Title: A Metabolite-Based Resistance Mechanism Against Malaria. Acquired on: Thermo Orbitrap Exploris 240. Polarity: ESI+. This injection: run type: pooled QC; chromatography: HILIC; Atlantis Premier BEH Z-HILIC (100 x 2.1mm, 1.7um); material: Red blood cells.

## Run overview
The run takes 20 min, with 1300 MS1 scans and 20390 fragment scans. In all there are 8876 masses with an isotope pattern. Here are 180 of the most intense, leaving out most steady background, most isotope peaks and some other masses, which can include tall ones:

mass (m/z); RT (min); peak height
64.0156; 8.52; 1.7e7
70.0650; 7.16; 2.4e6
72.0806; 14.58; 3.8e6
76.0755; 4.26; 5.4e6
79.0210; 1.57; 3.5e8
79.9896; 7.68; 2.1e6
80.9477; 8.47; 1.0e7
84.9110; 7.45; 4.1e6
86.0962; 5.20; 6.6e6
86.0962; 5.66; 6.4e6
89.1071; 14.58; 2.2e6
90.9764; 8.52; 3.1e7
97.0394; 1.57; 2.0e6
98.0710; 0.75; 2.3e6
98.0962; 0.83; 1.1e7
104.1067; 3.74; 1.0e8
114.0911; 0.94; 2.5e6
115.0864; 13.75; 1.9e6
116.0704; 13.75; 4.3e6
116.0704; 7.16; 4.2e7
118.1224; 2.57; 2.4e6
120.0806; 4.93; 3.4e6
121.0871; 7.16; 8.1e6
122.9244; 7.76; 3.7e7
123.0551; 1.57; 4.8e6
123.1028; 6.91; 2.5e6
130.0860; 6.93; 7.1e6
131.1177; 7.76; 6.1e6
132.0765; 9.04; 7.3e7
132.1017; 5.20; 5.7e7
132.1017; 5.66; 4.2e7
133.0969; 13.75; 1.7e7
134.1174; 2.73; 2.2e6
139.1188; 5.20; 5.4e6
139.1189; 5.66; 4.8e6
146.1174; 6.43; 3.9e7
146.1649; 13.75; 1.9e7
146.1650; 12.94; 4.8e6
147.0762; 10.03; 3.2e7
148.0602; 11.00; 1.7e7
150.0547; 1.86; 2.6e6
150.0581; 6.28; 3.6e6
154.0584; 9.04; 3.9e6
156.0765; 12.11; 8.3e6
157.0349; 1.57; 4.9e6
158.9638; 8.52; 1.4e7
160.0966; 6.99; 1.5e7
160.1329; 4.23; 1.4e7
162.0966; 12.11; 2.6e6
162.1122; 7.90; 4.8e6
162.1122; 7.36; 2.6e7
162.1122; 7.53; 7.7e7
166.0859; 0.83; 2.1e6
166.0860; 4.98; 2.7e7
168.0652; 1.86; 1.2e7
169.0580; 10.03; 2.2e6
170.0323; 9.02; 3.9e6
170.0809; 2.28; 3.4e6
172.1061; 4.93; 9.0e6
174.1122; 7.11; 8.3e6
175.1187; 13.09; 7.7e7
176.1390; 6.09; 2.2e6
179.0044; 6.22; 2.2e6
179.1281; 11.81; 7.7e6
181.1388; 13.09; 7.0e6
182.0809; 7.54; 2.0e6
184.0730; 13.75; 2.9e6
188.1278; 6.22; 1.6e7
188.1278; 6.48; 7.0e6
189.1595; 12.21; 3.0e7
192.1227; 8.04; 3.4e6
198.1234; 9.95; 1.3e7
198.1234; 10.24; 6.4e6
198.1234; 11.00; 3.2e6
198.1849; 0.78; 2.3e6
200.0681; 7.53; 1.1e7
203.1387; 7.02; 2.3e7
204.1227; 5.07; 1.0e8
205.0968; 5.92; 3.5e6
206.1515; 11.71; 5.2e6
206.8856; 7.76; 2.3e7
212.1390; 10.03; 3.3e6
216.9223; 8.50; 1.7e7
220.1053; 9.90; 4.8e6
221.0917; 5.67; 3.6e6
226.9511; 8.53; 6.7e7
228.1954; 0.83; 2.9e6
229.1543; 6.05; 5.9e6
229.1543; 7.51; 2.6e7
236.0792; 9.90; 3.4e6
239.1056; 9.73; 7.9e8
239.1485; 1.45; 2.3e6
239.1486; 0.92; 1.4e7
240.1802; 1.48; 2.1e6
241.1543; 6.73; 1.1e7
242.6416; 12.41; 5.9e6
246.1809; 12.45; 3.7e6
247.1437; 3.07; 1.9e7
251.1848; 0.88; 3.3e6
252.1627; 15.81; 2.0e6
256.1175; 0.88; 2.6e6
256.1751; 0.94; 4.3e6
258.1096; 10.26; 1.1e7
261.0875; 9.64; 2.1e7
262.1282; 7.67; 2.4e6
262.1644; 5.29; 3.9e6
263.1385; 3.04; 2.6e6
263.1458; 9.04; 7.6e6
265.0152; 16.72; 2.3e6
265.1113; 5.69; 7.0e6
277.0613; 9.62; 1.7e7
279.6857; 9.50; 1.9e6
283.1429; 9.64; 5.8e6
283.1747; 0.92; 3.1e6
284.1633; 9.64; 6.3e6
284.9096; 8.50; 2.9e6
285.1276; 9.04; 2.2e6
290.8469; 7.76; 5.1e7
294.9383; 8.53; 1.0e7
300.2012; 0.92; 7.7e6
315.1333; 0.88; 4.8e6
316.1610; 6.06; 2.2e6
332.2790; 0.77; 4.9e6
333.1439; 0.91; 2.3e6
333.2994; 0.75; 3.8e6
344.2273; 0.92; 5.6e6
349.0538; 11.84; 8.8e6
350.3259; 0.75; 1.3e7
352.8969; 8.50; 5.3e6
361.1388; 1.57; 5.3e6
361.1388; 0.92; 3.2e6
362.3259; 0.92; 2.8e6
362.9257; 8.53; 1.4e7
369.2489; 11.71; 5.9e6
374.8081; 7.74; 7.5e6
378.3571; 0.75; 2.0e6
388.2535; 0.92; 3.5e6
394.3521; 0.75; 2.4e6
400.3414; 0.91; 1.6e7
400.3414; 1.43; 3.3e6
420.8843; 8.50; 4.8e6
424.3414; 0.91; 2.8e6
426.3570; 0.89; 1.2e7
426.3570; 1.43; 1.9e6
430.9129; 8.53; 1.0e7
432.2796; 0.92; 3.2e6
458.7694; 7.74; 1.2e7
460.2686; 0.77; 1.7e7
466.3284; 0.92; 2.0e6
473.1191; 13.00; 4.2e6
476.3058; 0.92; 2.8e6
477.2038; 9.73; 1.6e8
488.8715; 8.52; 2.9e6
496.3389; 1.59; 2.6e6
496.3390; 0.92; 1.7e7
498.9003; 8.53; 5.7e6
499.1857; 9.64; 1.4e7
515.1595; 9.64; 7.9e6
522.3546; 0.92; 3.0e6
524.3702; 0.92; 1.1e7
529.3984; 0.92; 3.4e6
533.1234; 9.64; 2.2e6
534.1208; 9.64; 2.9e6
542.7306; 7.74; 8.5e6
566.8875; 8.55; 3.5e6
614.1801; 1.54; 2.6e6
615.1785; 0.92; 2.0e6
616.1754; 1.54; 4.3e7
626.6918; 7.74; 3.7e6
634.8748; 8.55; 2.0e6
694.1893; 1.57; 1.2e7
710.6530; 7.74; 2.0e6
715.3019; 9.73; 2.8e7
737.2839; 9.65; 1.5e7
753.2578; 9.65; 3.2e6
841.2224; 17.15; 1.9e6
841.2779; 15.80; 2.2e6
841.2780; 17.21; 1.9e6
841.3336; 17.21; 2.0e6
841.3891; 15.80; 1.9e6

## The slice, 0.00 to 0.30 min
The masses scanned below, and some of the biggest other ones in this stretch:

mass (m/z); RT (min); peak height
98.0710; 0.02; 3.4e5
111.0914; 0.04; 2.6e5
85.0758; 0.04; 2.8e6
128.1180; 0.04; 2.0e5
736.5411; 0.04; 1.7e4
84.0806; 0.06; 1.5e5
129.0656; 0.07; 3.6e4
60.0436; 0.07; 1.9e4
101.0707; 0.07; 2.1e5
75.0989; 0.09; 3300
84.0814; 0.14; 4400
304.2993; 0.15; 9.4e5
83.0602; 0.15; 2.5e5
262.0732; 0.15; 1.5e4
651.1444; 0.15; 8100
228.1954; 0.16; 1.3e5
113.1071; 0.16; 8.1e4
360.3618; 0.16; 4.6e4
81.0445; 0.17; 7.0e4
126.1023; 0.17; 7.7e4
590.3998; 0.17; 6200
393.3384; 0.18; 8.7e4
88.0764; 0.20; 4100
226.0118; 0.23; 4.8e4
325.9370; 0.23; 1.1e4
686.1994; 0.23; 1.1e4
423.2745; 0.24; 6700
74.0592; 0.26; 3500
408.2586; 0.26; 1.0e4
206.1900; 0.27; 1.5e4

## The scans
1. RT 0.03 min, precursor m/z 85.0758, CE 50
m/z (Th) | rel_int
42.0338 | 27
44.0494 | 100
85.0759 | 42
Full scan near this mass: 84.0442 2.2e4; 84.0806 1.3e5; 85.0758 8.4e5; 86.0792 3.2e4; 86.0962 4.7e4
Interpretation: Composition C4H9N2+; not identified further.
Assigned peaks:
- m/z 42.0338 C2H4N+ (C2H5N lost)
- m/z 44.0494 C2H6N+ (C2H3N lost)
- m/z 85.0759 C4H9N2+ (precursor)

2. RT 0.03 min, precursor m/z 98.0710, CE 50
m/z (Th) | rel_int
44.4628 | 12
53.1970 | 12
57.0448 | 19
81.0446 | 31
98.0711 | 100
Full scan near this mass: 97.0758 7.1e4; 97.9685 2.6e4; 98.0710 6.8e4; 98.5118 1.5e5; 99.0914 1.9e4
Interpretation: Composition C4H8N3+; not identified further. The spectrum may be mixed.
Assigned peaks:
- m/z 57.0448 C2H5N2+ (C2H3N lost)
- m/z 81.0446 C4H5N2+ (NH3 lost)
- m/z 98.0711 C4H8N3+ (precursor)

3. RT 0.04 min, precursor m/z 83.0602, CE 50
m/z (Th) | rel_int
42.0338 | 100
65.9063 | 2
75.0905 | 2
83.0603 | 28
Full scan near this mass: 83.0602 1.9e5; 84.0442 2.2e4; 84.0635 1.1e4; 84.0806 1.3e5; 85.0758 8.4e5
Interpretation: Composition C4H7N2+; not identified further.
Assigned peaks:
- m/z 42.0338 C2H4N+ (C2H3N lost)
- m/z 83.0603 C4H7N2+ (precursor)

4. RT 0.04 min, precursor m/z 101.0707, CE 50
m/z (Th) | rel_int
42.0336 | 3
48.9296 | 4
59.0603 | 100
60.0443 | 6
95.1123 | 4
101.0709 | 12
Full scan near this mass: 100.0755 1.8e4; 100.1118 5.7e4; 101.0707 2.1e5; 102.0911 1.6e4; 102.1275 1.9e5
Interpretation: Ion C4H9N2O+, likely [M+H]+ of C4H8N2O; structure open. Likely class: Carboxylic acids and derivatives.
Assigned peaks:
- m/z 59.0603 C2H7N2+ (C2H2O lost)
- m/z 60.0443 C2H6NO+ (C2H3N lost)
- m/z 101.0709 C4H9N2O+ (precursor)

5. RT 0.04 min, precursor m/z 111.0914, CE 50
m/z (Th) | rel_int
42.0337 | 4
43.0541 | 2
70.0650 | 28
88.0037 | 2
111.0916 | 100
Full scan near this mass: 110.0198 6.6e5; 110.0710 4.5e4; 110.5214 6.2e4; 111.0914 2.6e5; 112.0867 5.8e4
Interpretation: Composition C6H11N2+; not identified further.
Assigned peaks:
- m/z 42.0337 C2H4N+ (C4H7N lost)
- m/z 43.0541 C3H7+ (C3H4N2 lost)
- m/z 70.0650 C4H8N+ (C2H3N lost)
- m/z 111.0916 C6H11N2+ (precursor)

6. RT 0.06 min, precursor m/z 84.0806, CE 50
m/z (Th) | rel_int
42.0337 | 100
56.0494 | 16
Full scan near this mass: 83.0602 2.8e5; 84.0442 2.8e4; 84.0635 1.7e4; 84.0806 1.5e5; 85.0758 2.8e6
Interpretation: Composition C5H10N+; not identified further. Possibly formed in the source.
Assigned peaks:
- m/z 42.0337 C2H4N+ (C3H6 lost)
- m/z 56.0494 C3H6N+ (C2H4 lost)

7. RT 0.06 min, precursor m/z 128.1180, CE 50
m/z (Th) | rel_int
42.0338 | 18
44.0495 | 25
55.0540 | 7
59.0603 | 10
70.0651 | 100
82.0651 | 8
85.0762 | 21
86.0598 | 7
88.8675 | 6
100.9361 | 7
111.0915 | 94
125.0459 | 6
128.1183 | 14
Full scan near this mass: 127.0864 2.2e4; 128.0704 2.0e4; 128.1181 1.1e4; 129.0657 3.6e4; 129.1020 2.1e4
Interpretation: Ion C6H14N3+, likely [M+H]+ of C6H13N3; structure open.
Assigned peaks:
- m/z 42.0338 C2H4N+ (C4H10N2 lost)
- m/z 44.0495 C2H6N+ (C4H8N2 lost)
- m/z 55.0540 C4H7+ (C2H7N3 lost)
- m/z 59.0603 C2H7N2+ (C4H7N lost)
- m/z 70.0651 C4H8N+ (C2H6N2 lost)
- m/z 82.0651 C5H8N+ (CH6N2 lost)
- m/z 85.0762 C4H9N2+ (C2H5N lost)
- m/z 111.0915 C6H11N2+ (NH3 lost)
- m/z 128.1183 C6H14N3+ (precursor)

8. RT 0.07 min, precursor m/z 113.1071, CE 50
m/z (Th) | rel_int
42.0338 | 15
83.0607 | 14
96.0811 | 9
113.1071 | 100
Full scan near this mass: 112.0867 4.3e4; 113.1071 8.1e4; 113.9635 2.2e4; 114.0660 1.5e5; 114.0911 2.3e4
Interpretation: Composition C6H13N2+; not identified further.
Assigned peaks:
- m/z 42.0338 C2H4N+ (C4H9N lost)
- m/z 83.0607 C4H7N2+ (C2H6 lost)
- m/z 96.0811 C6H10N+ (NH3 lost)
- m/z 113.1071 C6H13N2+ (precursor)

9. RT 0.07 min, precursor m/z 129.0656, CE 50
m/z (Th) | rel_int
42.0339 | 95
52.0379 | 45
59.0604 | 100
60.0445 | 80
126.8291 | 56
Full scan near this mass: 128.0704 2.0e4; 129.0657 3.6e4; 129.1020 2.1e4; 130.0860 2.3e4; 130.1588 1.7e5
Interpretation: Composition C5H9N2O2+; not identified further.
Assigned peaks:
- m/z 42.0339 C2H4N+ (C3H5NO2 lost)
- m/z 59.0604 C2H7N2+ (C3H2O2 lost)
- m/z 60.0445 C2H6NO+ (C3H3NO lost)

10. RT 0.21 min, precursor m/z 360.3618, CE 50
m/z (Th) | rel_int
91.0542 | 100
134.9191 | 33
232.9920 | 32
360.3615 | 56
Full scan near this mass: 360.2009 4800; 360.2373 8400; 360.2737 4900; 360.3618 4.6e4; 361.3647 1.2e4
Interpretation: Composition C25H46N+; not identified further. Likely class: Benzene and substituted derivatives.
Assigned peaks:
- m/z 91.0542 C7H7+
- m/z 360.3615 C25H46N+ (precursor)

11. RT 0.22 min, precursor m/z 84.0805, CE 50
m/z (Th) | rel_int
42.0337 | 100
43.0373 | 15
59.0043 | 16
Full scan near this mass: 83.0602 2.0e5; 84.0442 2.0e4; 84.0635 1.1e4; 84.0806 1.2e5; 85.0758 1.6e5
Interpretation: Composition C5H10N+; not identified further. Possibly formed in the source.
Assigned peaks:
- m/z 42.0337 C2H4N+ (C3H6 lost)

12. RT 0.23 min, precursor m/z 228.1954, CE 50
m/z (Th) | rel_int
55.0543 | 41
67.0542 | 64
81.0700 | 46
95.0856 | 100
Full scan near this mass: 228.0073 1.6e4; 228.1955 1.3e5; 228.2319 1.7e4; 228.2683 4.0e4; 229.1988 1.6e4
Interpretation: Composition C13H26NO2+; not identified further.
Assigned peaks:
- m/z 55.0543 C4H7+
- m/z 67.0542 C5H7+
- m/z 81.0700 C6H9+
- m/z 95.0856 C7H11+

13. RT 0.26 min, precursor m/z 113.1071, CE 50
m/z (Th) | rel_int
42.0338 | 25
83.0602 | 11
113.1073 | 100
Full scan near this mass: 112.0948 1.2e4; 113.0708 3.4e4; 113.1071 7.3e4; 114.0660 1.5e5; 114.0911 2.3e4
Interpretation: Composition C6H13N2+; not identified further.
Assigned peaks:
- m/z 42.0338 C2H4N+ (C4H9N lost)
- m/z 83.0602 C4H7N2+ (C2H6 lost)
- m/z 113.1073 C6H13N2+ (precursor)

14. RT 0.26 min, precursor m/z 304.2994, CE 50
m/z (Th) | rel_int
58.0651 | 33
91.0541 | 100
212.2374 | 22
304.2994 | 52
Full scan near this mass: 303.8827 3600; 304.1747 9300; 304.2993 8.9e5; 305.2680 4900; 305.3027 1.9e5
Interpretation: Composition C21H38N+; not identified further. Likely class: Benzene and substituted derivatives.
Assigned peaks:
- m/z 58.0651 C3H8N+
- m/z 91.0541 C7H7+
- m/z 212.2374 C14H30N+ (C7H8 lost)
- m/z 304.2994 C21H38N+ (precursor)

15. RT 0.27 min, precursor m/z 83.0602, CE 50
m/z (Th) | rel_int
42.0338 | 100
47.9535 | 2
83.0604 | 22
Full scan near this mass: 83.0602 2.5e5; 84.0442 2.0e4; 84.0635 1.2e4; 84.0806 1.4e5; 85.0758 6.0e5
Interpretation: Composition C4H7N2+; not identified further.
Assigned peaks:
- m/z 42.0338 C2H4N+ (C2H3N lost)
- m/z 83.0604 C4H7N2+ (precursor)

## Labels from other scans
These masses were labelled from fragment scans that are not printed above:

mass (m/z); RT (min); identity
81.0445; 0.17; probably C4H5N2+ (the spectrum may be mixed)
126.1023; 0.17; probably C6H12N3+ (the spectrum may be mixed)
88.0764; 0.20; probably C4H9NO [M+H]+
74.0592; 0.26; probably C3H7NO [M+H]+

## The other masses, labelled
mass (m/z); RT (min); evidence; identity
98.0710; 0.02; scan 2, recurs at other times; C4H8N3+ (the spectrum may be mixed) (perhaps background, or a peak's tail)
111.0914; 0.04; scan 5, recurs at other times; C6H11N2+ (perhaps background, or a peak's tail)
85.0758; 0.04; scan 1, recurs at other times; C4H9N2+ (perhaps background, or a peak's tail)
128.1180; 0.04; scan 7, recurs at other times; probably C6H13N3 [M+H]+ (perhaps background, or a peak's tail)
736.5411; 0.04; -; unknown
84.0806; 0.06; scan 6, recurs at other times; C5H10N+ (perhaps background, or a peak's tail)
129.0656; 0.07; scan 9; C5H9N2O2+
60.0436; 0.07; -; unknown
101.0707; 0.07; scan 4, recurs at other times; probably C4H8N2O [M+H]+ (perhaps background, or a peak's tail)
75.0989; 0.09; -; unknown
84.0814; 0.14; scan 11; C5H10N+
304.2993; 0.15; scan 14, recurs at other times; C21H38N+ (perhaps background, or a peak's tail)
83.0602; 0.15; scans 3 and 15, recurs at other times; C4H7N2+ (perhaps background, or a peak's tail)
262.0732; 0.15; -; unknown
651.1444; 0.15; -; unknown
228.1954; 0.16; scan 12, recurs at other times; C13H26NO2+ (perhaps background, or a peak's tail)
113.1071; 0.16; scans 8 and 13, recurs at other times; C6H13N2+ (perhaps background, or a peak's tail)
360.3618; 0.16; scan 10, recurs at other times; C25H46N+ (perhaps background, or a peak's tail)
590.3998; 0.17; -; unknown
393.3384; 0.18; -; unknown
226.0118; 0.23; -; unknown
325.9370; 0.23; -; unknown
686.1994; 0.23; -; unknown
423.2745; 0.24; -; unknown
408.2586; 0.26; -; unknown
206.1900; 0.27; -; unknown